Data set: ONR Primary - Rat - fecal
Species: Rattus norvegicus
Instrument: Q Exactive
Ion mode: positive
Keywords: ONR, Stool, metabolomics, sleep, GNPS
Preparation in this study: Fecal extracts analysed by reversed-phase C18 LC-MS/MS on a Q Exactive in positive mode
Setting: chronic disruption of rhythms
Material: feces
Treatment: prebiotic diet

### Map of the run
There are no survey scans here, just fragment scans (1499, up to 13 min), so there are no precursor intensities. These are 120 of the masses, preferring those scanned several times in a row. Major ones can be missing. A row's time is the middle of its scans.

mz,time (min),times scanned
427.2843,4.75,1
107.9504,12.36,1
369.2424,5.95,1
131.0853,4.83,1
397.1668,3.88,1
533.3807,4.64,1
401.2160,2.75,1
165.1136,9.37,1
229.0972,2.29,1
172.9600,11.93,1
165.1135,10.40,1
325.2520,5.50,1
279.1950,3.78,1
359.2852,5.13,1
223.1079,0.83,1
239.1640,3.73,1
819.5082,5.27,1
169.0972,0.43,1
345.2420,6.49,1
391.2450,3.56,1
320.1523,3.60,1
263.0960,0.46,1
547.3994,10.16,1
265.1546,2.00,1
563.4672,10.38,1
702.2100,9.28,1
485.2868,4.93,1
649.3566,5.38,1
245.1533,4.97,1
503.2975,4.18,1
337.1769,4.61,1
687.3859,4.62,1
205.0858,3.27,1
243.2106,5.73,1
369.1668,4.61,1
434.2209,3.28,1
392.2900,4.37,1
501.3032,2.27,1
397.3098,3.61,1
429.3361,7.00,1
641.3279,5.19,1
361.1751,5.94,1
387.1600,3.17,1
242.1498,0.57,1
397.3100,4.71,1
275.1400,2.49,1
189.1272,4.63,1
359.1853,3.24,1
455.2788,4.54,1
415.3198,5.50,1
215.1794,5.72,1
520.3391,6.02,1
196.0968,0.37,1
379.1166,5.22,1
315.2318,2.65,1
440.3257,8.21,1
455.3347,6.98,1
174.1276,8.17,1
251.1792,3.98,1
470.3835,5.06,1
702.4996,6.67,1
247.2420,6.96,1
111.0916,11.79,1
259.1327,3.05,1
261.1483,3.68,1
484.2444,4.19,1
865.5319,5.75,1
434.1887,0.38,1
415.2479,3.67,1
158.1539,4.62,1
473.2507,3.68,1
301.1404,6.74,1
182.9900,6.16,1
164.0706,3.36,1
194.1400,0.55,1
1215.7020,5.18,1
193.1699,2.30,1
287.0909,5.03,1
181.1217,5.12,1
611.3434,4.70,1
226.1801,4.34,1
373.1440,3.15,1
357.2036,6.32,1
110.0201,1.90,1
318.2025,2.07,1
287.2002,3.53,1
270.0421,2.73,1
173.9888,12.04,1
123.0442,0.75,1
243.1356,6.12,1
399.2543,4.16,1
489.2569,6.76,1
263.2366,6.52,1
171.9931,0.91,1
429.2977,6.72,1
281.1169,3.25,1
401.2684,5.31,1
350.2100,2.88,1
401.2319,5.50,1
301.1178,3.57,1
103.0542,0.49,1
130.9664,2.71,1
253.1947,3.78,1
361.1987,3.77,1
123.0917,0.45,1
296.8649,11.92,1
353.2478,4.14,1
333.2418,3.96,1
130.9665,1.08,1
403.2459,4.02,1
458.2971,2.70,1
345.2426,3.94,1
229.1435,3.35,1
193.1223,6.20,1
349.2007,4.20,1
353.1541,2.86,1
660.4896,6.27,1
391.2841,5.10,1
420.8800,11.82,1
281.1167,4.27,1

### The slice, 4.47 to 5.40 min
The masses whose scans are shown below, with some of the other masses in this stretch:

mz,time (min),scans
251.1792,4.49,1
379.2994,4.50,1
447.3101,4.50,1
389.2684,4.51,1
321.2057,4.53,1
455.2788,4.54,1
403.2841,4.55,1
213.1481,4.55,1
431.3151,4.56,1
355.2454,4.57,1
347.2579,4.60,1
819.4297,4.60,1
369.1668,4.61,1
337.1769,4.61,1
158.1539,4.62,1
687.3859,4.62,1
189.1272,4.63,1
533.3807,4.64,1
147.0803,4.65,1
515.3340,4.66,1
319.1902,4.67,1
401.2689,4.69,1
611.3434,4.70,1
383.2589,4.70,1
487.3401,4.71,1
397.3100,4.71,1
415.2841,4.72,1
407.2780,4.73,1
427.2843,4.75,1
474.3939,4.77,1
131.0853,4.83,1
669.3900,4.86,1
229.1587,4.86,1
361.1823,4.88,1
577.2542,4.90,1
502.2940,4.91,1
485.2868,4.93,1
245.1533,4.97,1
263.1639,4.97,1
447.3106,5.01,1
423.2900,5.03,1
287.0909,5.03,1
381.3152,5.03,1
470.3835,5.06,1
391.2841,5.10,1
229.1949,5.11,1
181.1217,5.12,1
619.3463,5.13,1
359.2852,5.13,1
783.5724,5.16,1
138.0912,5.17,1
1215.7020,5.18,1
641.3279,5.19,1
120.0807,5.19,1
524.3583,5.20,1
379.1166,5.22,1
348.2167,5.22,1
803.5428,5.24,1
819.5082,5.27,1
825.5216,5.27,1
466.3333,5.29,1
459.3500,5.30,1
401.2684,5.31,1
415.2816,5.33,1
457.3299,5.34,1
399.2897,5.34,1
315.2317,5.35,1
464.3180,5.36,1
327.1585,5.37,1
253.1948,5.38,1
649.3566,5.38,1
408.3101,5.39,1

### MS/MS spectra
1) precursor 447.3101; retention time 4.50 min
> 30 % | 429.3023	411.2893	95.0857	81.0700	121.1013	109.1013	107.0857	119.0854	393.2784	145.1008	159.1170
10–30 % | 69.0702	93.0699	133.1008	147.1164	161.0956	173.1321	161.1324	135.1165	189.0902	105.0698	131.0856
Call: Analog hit: cholic acid | CC(CCC(=O)O)C1CCC2C3C(O)CC4CC(O)CCC4(C)C3CC(O)C12C | [M+H-H2O]+ | delta +56.0262 | +C3H4O. That gives C27H43O5+. The link is tentative.
Peak assignments: 429.3023 C27H41O4+ (H2O lost); 411.2893 C27H39O3+ (2 H2O lost); 393.2784 C27H37O2+ (3 H2O lost); 173.1321 C13H17+; 161.1324 C12H17+; 161.0956 C11H13O+; 159.1170 C12H15+; 147.1164 C11H15+; 145.1008 C11H13+; 135.1165 C10H15+; 133.1008 C10H13+; 131.0856 C10H11+; 121.1013 C9H13+; 119.0854 C9H11+; 109.1013 C8H13+; 107.0857 C8H11+; 105.0698 C8H9+; 95.0857 C7H11+; 93.0699 C7H9+; 81.0700 C6H9+; 69.0702 C5H9+

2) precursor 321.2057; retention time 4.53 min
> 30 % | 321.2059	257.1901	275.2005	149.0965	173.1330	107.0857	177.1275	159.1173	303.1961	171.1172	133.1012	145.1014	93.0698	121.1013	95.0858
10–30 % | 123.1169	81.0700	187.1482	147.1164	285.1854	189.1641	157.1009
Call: Level 3: related to the [M+H-H2O]+ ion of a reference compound, C=C1CCC2C(C)(C(=O)O)CCCC2(C)C1CCC(=CCO)CO, with +O -CH2 (+1.9793 Da). That gives C19H29O4+. The scaffold is a hypothesis.
Peak assignments: 321.2059 precursor; 303.1961 C19H27O3+ (H2O lost); 285.1854 C19H25O2+ (2 H2O lost); 275.2005 C18H27O2+ (CH2O2 lost); 257.1901 C18H25O+ (CH2O2 + H2O lost); 187.1482 C14H19+; 177.1275 C12H17O+; 173.1330 C13H17+; 171.1172 C13H15+; 159.1173 C12H15+; 157.1009 C12H13+; 149.0965 C10H13O+; 147.1164 C11H15+; 145.1014 C11H13+; 133.1012 C10H13+; 123.1169 C9H15+; 121.1013 C9H13+; 107.0857 C8H11+; 95.0858 C7H11+; 93.0698 C7H9+; 81.0700 C6H9+

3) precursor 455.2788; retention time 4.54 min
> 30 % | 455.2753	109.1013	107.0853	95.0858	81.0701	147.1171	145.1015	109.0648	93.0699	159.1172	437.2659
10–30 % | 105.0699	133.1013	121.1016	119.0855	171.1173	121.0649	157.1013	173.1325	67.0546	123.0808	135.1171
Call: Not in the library, but it fragments like 5-[5-(acetyloxymethyl)-1,2,4a-trimethyl-7-oxo-3,4,8,8a-tetrahydro-2H-naphthalen-1-yl]-3-methylpentanoic acid (CC(=O)OCC1=CC(=O)CC2C1(C)CCC(C)C2(C)CCC(C)CC(=O)O) offset by +76.0313 = +C6H4. So [M+H]+ of C28H38O5. The formula is firmer than the structure.
Peak assignments: 455.2753 precursor; 173.1325 C13H17+; 171.1173 C13H15+; 159.1172 C12H15+; 157.1013 C12H13+; 147.1171 C11H15+; 145.1015 C11H13+; 135.1171 C10H15+; 133.1013 C10H13+; 123.0808 C8H11O+; 121.1016 C9H13+; 121.0649 C8H9O+; 119.0855 C9H11+; 109.1013 C8H13+; 109.0648 C7H9O+; 107.0853 C8H11+; 105.0699 C8H9+; 95.0858 C7H11+; 93.0699 C7H9+; 81.0701 C6H9+; 67.0546 C5H7+

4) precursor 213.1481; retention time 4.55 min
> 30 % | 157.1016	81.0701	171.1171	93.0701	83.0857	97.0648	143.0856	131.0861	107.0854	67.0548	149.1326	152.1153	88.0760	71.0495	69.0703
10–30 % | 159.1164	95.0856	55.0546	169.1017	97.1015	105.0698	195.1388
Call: Mass differences fit H2O to 195.1388, 3 H2O to 159.1164, CH2O2 + H2O to 149.1326. By mass alone: 149.1326 C11H17+, 107.0854 C8H11+, 97.1015 C7H13+, 95.0856 C7H11+, 93.0701 C7H9+, 83.0857 C6H11+, 81.0701 C6H9+, 71.0495 C4H7O+, 69.0703 C5H9+, 67.0548 C5H7+, 55.0546 C4H7+. No confident formula. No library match.

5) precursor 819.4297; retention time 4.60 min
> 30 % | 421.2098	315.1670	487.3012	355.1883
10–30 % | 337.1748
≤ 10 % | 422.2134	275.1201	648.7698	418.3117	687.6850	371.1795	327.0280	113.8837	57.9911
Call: Best ion formula, uncertain: C46H60N4NaO8+. Another ion of the same compound would help confirm this.
Peak assignments: 418.3117 C29H40NO+; 275.1201 C6H19N4O8+

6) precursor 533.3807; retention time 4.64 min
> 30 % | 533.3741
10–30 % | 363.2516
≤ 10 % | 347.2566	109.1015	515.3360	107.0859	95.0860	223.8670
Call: By mass alone: 109.1015 C8H13+, 107.0859 C8H11+, 95.0860 C7H11+. Ranked ion formulas (unconfirmed): C32H53O6+, score 0.17; C30H54NaO6+, score 0.10. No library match.

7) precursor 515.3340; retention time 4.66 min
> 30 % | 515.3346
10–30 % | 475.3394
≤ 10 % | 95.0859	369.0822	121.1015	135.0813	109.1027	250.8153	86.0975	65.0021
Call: By mass alone: 135.0813 C9H11O+, 121.1015 C9H13+, 95.0859 C7H11+. No confident formula. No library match.

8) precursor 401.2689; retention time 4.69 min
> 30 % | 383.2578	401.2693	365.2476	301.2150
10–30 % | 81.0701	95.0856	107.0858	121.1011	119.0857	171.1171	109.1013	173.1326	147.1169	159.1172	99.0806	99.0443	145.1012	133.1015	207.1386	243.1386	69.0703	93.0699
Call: Level 3: related to the [M+H-2H2O]+ ion of Muricholic acid, CC(CCC(=O)O)C1CCC2C3C(O)C(O)C4CC(O)CCC4(C)C3CCC12C, with +CO (+27.9949 Da). Ion formula C25H37O4+. The link is tentative.
Peak assignments: 401.2693 precursor; 383.2578 C25H35O3+ (H2O lost); 365.2476 C25H33O2+ (2 H2O lost); 207.1386 C13H19O2+; 173.1326 C13H17+; 159.1172 C12H15+; 147.1169 C11H15+; 145.1012 C11H13+; 133.1015 C10H13+; 121.1011 C9H13+; 119.0857 C9H11+; 109.1013 C8H13+; 107.0858 C8H11+; 99.0443 C5H7O2+; 95.0856 C7H11+; 93.0699 C7H9+; 81.0701 C6H9+

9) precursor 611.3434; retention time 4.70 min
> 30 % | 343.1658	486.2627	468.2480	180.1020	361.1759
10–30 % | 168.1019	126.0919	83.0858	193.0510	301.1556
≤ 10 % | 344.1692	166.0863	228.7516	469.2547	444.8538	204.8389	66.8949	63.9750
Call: C33H47N4O7+; most likely C33H46N4O7 as [M+H]+. No structure assigned. Class: Tetrapyrroles and derivatives.
Peak assignments: 468.2480 C26H34N3O5+; 361.1759 C19H25N2O5+; 343.1658 C19H23N2O4+; 301.1556 C17H21N2O3+; 180.1020 C10H14NO2+; 168.1019 C9H14NO2+; 166.0863 C9H12NO2+; 126.0919 C7H12NO+; 83.0858 C6H11+

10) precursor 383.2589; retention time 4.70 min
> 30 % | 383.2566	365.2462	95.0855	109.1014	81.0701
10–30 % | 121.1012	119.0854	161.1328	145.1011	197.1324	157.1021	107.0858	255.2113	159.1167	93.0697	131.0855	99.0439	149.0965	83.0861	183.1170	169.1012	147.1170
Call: Best ion formula, uncertain: C25H35O3+.
Peak assignments: 383.2566 precursor; 365.2462 C25H33O2+ (H2O lost); 255.2113 C19H27+; 197.1324 C15H17+; 183.1170 C14H15+; 169.1012 C13H13+; 161.1328 C12H17+; 159.1167 C12H15+; 157.1021 C12H13+; 149.0965 C10H13O+; 147.1170 C11H15+; 145.1011 C11H13+; 131.0855 C10H11+; 121.1012 C9H13+; 119.0854 C9H11+; 109.1014 C8H13+; 107.0858 C8H11+; 99.0439 C5H7O2+; 95.0855 C7H11+; 93.0697 C7H9+; 83.0861 C6H11+; 81.0701 C6H9+

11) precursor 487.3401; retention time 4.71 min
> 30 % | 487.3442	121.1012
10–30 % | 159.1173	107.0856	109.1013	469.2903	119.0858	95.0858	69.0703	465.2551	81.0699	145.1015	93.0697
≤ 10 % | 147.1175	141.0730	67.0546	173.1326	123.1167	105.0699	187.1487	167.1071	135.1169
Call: The ion is C30H47O5+.
Peak assignments: 487.3442 precursor; 187.1487 C14H19+; 173.1326 C13H17+; 167.1071 C10H15O2+; 159.1173 C12H15+; 147.1175 C11H15+; 145.1015 C11H13+; 135.1169 C10H15+; 123.1167 C9H15+; 121.1012 C9H13+; 119.0858 C9H11+; 109.1013 C8H13+; 107.0856 C8H11+; 105.0699 C8H9+; 95.0858 C7H11+; 93.0697 C7H9+; 81.0699 C6H9+; 69.0703 C5H9+; 67.0546 C5H7+

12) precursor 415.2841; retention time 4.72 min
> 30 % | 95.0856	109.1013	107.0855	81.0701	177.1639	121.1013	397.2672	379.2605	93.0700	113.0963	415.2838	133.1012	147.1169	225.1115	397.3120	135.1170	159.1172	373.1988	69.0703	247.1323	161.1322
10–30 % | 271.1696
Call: The ion is C26H39O4+.
Peak assignments: 415.2838 precursor; 271.1696 C18H23O2+; 247.1323 C15H19O3+; 225.1115 C12H17O4+; 177.1639 C13H21+; 161.1322 C12H17+; 159.1172 C12H15+; 147.1169 C11H15+; 135.1170 C10H15+; 133.1012 C10H13+; 121.1013 C9H13+; 113.0963 C7H13O+; 109.1013 C8H13+; 107.0855 C8H11+; 95.0856 C7H11+; 93.0700 C7H9+; 81.0701 C6H9+; 69.0703 C5H9+

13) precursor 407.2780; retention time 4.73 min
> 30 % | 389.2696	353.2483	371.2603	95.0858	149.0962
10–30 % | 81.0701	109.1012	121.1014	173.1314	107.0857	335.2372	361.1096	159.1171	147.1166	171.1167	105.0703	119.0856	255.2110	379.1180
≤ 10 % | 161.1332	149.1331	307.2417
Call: C24H39O5+; most likely C24H38O5 as [M+H]+. No structure assigned. Class: Steroids and steroid derivatives.
Peak assignments: 389.2696 C24H37O4+ (H2O lost); 371.2603 C24H35O3+ (2 H2O lost); 353.2483 C24H33O2+ (3 H2O lost); 335.2372 C24H31O+; 307.2417 C23H31+; 255.2110 C19H27+; 171.1167 C13H15+; 161.1332 C12H17+; 159.1171 C12H15+; 149.1331 C11H17+; 149.0962 C10H13O+; 147.1166 C11H15+; 121.1014 C9H13+; 119.0856 C9H11+; 109.1012 C8H13+; 107.0857 C8H11+; 105.0703 C8H9+; 95.0858 C7H11+; 81.0701 C6H9+
Possible structures for C24H38O5 [M+H]+ (probability): CC(CCC(=O)O)C1CCC2C3C(=O)C(O)C4CC(O)CCC4(C)C3CCC12C, p=0.05; 3alpha,12beta-Dihydroxy-11-oxo-5beta-cholan-24-oic Acid, CC(CCC(=O)O)C1CCC2C3CCC4CC(O)CCC4(C)C3C(=O)C(O)C12C, p=0.04; CC(CCC(=O)O)C1CCC2C3C(=O)CC4CC(O)CCC4(C)C3C(O)CC12C, p=0.03; CC12CCC(O)CC1C(=O)CC1C2CCC2(C)C(C(CO)CCC(=O)O)CCC12 (in silico), p=0.03; not listed, p=0.85

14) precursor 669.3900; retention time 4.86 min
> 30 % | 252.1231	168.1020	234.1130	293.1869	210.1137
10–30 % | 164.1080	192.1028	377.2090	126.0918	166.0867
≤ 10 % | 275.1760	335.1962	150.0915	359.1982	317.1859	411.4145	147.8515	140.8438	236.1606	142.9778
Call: By mass alone: 150.0915 C9H12NO+, 126.0918 C7H12NO+. No confident formula. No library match.

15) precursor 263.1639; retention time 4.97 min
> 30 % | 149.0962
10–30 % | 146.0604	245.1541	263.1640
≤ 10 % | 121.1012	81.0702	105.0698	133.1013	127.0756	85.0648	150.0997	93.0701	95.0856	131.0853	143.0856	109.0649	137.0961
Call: C16H23O3+; most likely C16H22O3 as [M+H]+. No structure assigned.
Peak assignments: 263.1640 precursor; 245.1541 C16H21O2+ (H2O lost); 149.0962 C10H13O+; 121.1012 C9H13+
Possible structures for C16H22O3 [M+H]+ (probability): Cc1cc(C)c2c(c1C)OC(C)(CCC(=O)O)CC2 (in silico), p=0.06; CC(=CCc1c(O)cc(C)c(C)c1C)CCC(=O)O, p=0.05; not listed, p=0.89

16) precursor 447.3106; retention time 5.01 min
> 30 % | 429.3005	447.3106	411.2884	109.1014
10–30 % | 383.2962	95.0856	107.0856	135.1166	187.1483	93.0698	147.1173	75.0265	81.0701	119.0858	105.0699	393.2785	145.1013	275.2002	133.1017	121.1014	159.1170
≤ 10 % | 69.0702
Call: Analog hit: cholic acid | CC(CCC(=O)O)C1CCC2C3C(O)CC4CC(O)CCC4(C)C3CC(O)C12C | [M+H-H2O]+ | delta +56.0262 | +C3H4O. Ion formula C27H43O5+. The scaffold is a hypothesis.
Peak assignments: 447.3106 precursor; 429.3005 C27H41O4+ (H2O lost); 411.2884 C27H39O3+ (2 H2O lost); 393.2785 C27H37O2+ (3 H2O lost); 187.1483 C14H19+; 159.1170 C12H15+; 147.1173 C11H15+; 145.1013 C11H13+; 135.1166 C10H15+; 133.1017 C10H13+; 121.1014 C9H13+; 119.0858 C9H11+; 109.1014 C8H13+; 107.0856 C8H11+; 105.0699 C8H9+; 95.0856 C7H11+; 93.0698 C7H9+; 81.0701 C6H9+; 69.0702 C5H9+

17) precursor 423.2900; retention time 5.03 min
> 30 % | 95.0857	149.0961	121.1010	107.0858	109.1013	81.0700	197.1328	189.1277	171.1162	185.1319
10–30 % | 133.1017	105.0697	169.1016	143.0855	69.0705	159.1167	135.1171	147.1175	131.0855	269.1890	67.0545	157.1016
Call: The ion is C28H39O3+.
Peak assignments: 269.1890 C19H25O+; 197.1328 C15H17+; 189.1277 C13H17O+; 185.1319 C14H17+; 171.1162 C13H15+; 169.1016 C13H13+; 159.1167 C12H15+; 157.1016 C12H13+; 149.0961 C10H13O+; 147.1175 C11H15+; 143.0855 C11H11+; 135.1171 C10H15+; 133.1017 C10H13+; 131.0855 C10H11+; 121.1010 C9H13+; 109.1013 C8H13+; 107.0858 C8H11+; 105.0697 C8H9+; 95.0857 C7H11+; 81.0700 C6H9+; 69.0705 C5H9+; 67.0545 C5H7+

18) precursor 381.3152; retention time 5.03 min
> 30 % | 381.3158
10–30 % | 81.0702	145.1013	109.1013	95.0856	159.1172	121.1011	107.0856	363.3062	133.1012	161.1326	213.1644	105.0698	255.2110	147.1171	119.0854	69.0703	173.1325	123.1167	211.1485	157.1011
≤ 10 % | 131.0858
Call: Level 3: related to the [M+H-H2O]+ ion of 24-oxocholesterol (LMST01010133), CC(C)C(=O)CCC(C)C1CCC2C3CC=C4CC(O)CCC4(C)C3CCC12C, with -H2 (-2.0157 Da). Ion formula C27H41O+. Treat the relationship as a lead only.
Peak assignments: 381.3158 precursor; 363.3062 C27H39+ (H2O lost); 255.2110 C19H27+; 213.1644 C16H21+; 211.1485 C16H19+; 173.1325 C13H17+; 161.1326 C12H17+; 159.1172 C12H15+; 157.1011 C12H13+; 147.1171 C11H15+; 145.1013 C11H13+; 133.1012 C10H13+; 131.0858 C10H11+; 123.1167 C9H15+; 121.1011 C9H13+; 119.0854 C9H11+; 109.1013 C8H13+; 107.0856 C8H11+; 105.0698 C8H9+; 95.0856 C7H11+; 81.0702 C6H9+; 69.0703 C5H9+

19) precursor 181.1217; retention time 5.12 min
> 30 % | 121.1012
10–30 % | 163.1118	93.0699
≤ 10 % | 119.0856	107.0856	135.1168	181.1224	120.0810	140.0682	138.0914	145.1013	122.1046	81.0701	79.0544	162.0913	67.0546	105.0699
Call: C11H17O2+; most likely C11H16O2 as [M+H]+. No structure assigned.
Peak assignments: 181.1224 precursor; 163.1118 C11H15O+ (H2O lost); 145.1013 C11H13+ (2 H2O lost); 135.1168 C10H15+ (CH2O2 lost); 121.1012 C9H13+ (C2H4O2 lost); 119.0856 C9H11+ (C2H6O2 lost); 107.0856 C8H11+ (C3H6O2 lost); 93.0699 C7H9+ (C4H8O2 lost)

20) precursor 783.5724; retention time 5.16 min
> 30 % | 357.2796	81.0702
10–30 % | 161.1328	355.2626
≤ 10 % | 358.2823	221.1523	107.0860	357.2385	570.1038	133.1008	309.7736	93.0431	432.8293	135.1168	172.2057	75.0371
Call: Best ion formula, uncertain: C48H79O8+. A better scan would help confirm this.
Peak assignments: 357.2796 C24H37O2+; 355.2626 C24H35O2+; 161.1328 C12H17+; 135.1168 C10H15+; 133.1008 C10H13+; 107.0860 C8H11+; 81.0702 C6H9+
Possible structures for C48H78O8 [M+H]+ (probability): CC(CCC(=O)OC1CCC2(C)C(C1)CC(O)C1C2CC(O)C2(C)C(C(C)CCC(=O)O)CCC12)C1CCC2C3CCC4CC(O)CCC4(C)C3CC(O)C12C, p=0.08; CC(CCC(=O)O)C1CCC2C3C(O)CC4CC(OC(=O)CCC(C)C5CCC6C7C(O)CC8CC(O)CCC8(C)C7CC(O)C56C)CCC4(C)C3CCC12C, p=0.05; CC(CCC(=O)OC1CCC2(C)C(C1)CC(O)C1C2CC(O)C2(C)C(C(C)CCC(=O)O)CCC12)C1CCC2C3C(O)CC4CC(O)CCC4(C)C3CCC12C, p=0.03; not listed, p=0.84

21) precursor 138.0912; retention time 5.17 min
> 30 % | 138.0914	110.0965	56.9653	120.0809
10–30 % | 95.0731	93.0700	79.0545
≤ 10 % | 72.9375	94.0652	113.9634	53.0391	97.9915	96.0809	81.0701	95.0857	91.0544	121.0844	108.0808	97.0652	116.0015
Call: The ion is C8H12NO+.
Peak assignments: 138.0914 precursor; 120.0809 C8H10N+ (H2O lost); 110.0965 C7H12N+ (CO lost); 96.0809 C6H10N+ (C2H2O lost); 95.0857 C7H11+ (HNCO lost); 94.0652 C6H8N+ (C2H4O lost); 93.0700 C7H9+ (CH3NO lost); 81.0701 C6H9+ (C2H3NO lost); 79.0545 C6H7+ (C2H5NO lost); 53.0391 C4H5+ (C4H7NO lost)

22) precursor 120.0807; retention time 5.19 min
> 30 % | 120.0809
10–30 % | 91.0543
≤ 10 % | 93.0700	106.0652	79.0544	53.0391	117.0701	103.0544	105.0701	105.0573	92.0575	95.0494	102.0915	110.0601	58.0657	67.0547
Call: The ion is C8H10N+.
Peak assignments: 120.0809 precursor; 106.0652 C7H8N+ (CH2 lost); 105.0573 C7H7N+•; 103.0544 C8H7+ (NH3 lost); 93.0700 C7H9+ (HCN lost); 91.0543 C7H7+ (CH3N lost); 79.0544 C6H7+ (C2H3N lost); 67.0547 C5H7+ (C3H3N lost); 53.0391 C4H5+ (C4H5N lost)

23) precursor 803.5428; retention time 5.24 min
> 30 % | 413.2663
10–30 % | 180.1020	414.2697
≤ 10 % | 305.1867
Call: The ion is C48H76NaO8+.
Peak assignments: 413.2663 C24H38NaO4+

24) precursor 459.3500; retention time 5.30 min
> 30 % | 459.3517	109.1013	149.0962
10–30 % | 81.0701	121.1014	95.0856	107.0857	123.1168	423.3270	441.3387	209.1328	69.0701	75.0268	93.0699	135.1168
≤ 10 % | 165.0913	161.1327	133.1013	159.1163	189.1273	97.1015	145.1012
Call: Mass differences fit H2O to 441.3387. Ranked ion formulas (unconfirmed): C26H51O4S+, score 0.63. Top candidate: [M+H]+ of C26H50O4S. If C26H51O4S+: peaks explained: 441.3387 C26H49O3S+, 189.1273 C13H17O+, 165.0913 C10H13O2+, 161.1327 C12H17+, 159.1163 C12H15+, 149.0962 C10H13O+, 145.1012 C11H13+, 135.1168 C10H15+, 133.1013 C10H13+, 123.1168 C9H15+, 121.1014 C9H13+, 109.1013 C8H13+, 107.0857 C8H11+, 97.1015 C7H13+, 95.0856 C7H11+, 93.0699 C7H9+, 81.0701 C6H9+, 75.0268 C3H7S+, 69.0701 C5H9+. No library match.

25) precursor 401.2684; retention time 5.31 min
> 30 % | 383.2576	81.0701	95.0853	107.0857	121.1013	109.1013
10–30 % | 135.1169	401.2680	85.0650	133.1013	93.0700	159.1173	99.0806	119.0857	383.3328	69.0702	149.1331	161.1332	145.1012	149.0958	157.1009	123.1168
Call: The ion is C25H37O4+.
Peak assignments: 401.2680 precursor; 383.2576 C25H35O3+ (H2O lost); 161.1332 C12H17+; 159.1173 C12H15+; 157.1009 C12H13+; 149.1331 C11H17+; 149.0958 C10H13O+; 145.1012 C11H13+; 135.1169 C10H15+; 133.1013 C10H13+; 123.1168 C9H15+; 121.1013 C9H13+; 119.0857 C9H11+; 109.1013 C8H13+; 107.0857 C8H11+; 99.0806 C6H11O+; 95.0853 C7H11+; 93.0700 C7H9+; 85.0650 C5H9O+; 81.0701 C6H9+; 69.0702 C5H9+

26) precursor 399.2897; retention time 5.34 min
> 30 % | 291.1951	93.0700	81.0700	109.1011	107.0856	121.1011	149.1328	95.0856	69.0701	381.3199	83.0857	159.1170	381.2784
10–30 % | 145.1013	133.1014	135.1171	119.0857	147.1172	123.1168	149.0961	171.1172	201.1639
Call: Level 3: related to the [M+H-H2O]+ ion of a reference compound, CCOC(=O)CCC(C)C1CCC2C3CCC4CC(O)CCC4(C)C3CC(O)C12C, with -H4 (-4.0313 Da). Ion formula C26H39O3+. The link is tentative.
Peak assignments: 381.2784 C26H37O2+ (H2O lost); 201.1639 C15H21+; 171.1172 C13H15+; 159.1170 C12H15+; 149.1328 C11H17+; 149.0961 C10H13O+; 147.1172 C11H15+; 145.1013 C11H13+; 135.1171 C10H15+; 133.1014 C10H13+; 123.1168 C9H15+; 121.1011 C9H13+; 119.0857 C9H11+; 109.1011 C8H13+; 107.0856 C8H11+; 95.0856 C7H11+; 93.0700 C7H9+; 83.0857 C6H11+; 81.0700 C6H9+; 69.0701 C5H9+

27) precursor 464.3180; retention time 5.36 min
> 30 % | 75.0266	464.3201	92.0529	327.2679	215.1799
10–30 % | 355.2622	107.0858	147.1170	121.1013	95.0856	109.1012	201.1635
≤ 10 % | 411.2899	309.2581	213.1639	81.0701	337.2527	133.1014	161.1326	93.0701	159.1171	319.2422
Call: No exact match. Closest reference: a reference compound, CSCCNC1CCC2(C)C(C1)CC(O)C1C2CC(O)C2(C)C(C(C)CCC(=O)O)CCC12 ([M+H]+ 482.3299), shifted by -18.0106 (-H2O). Ion formula C27H46NO3S+. The formula is firmer than the structure.
Peak assignments: 464.3201 precursor; 355.2622 C24H35O2+; 337.2527 C24H33O+; 319.2422 C24H31+; 213.1639 C16H21+; 201.1635 C15H21+; 161.1326 C12H17+; 159.1171 C12H15+; 147.1170 C11H15+; 133.1014 C10H13+; 121.1013 C9H13+; 109.1012 C8H13+; 107.0858 C8H11+; 95.0856 C7H11+; 93.0701 C7H9+; 92.0529 C3H10NS+; 81.0701 C6H9+; 75.0266 C3H7S+

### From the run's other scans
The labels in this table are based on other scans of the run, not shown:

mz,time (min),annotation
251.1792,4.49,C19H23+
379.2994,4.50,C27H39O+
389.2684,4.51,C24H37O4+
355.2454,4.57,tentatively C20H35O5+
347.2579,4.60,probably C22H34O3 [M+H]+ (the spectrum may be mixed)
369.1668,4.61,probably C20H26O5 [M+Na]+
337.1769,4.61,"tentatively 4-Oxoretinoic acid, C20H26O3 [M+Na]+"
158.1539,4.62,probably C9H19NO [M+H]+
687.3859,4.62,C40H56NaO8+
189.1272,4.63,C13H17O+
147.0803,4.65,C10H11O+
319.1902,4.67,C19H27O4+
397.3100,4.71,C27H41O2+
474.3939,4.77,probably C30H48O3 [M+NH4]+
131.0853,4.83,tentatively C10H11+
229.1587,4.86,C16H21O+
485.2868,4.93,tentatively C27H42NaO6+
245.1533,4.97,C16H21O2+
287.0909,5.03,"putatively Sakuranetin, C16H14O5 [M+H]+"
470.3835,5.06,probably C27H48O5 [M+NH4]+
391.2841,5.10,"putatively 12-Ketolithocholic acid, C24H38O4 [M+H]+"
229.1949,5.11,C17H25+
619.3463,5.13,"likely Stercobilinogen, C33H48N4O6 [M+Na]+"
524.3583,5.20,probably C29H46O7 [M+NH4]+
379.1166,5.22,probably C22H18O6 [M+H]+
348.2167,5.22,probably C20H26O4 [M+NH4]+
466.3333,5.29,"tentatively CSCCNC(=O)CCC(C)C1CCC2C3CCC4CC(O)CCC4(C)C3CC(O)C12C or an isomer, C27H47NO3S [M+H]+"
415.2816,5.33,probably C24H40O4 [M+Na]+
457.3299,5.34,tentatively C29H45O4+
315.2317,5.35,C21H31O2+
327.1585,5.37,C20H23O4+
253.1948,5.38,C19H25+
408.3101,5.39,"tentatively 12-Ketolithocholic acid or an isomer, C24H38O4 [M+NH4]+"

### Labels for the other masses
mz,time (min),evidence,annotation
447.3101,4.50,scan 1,C27H43O5+
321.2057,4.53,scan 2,C19H29O4+
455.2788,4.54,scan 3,probably C28H38O5 [M+H]+
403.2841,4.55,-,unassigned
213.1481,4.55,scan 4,unassigned
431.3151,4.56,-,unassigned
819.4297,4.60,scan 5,tentatively C46H60N4NaO8+
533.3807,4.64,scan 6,unassigned
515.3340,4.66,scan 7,unassigned
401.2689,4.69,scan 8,C25H37O4+
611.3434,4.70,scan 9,probably C33H46N4O7 [M+H]+
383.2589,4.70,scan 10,tentatively C25H35O3+
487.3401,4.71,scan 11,C30H47O5+
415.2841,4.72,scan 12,C26H39O4+
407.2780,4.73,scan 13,probably C24H38O5 [M+H]+
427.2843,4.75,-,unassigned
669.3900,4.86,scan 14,unassigned
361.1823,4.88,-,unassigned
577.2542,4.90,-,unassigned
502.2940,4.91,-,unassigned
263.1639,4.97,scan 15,probably C16H22O3 [M+H]+
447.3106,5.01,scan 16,C27H43O5+
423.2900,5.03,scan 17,C28H39O3+
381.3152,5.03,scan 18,C27H41O+
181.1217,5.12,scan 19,probably C11H16O2 [M+H]+
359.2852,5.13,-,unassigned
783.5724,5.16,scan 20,tentatively C48H79O8+
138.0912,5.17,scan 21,C8H12NO+
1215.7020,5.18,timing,probably [2M+Na]+ of the molecule that gives 619.3463 (likely Stercobilinogen)
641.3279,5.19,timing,probably [M+2Na-H]+ of the molecule that gives 619.3463 (likely Stercobilinogen)
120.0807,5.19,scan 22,C8H10N+
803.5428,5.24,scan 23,C48H76NaO8+
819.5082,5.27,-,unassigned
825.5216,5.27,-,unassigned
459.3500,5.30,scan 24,unassigned
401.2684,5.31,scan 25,C25H37O4+
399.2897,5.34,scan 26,C26H39O3+
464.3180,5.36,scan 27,C27H46NO3S+
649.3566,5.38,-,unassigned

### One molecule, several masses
- At 5.13 min, 3 masses probably come from one molecule, likely Stercobilinogen (C33H48N4O6): 619.3463 [M+Na]+, 641.3279 [M+2Na-H]+ and 1215.7020 [2M+Na]+.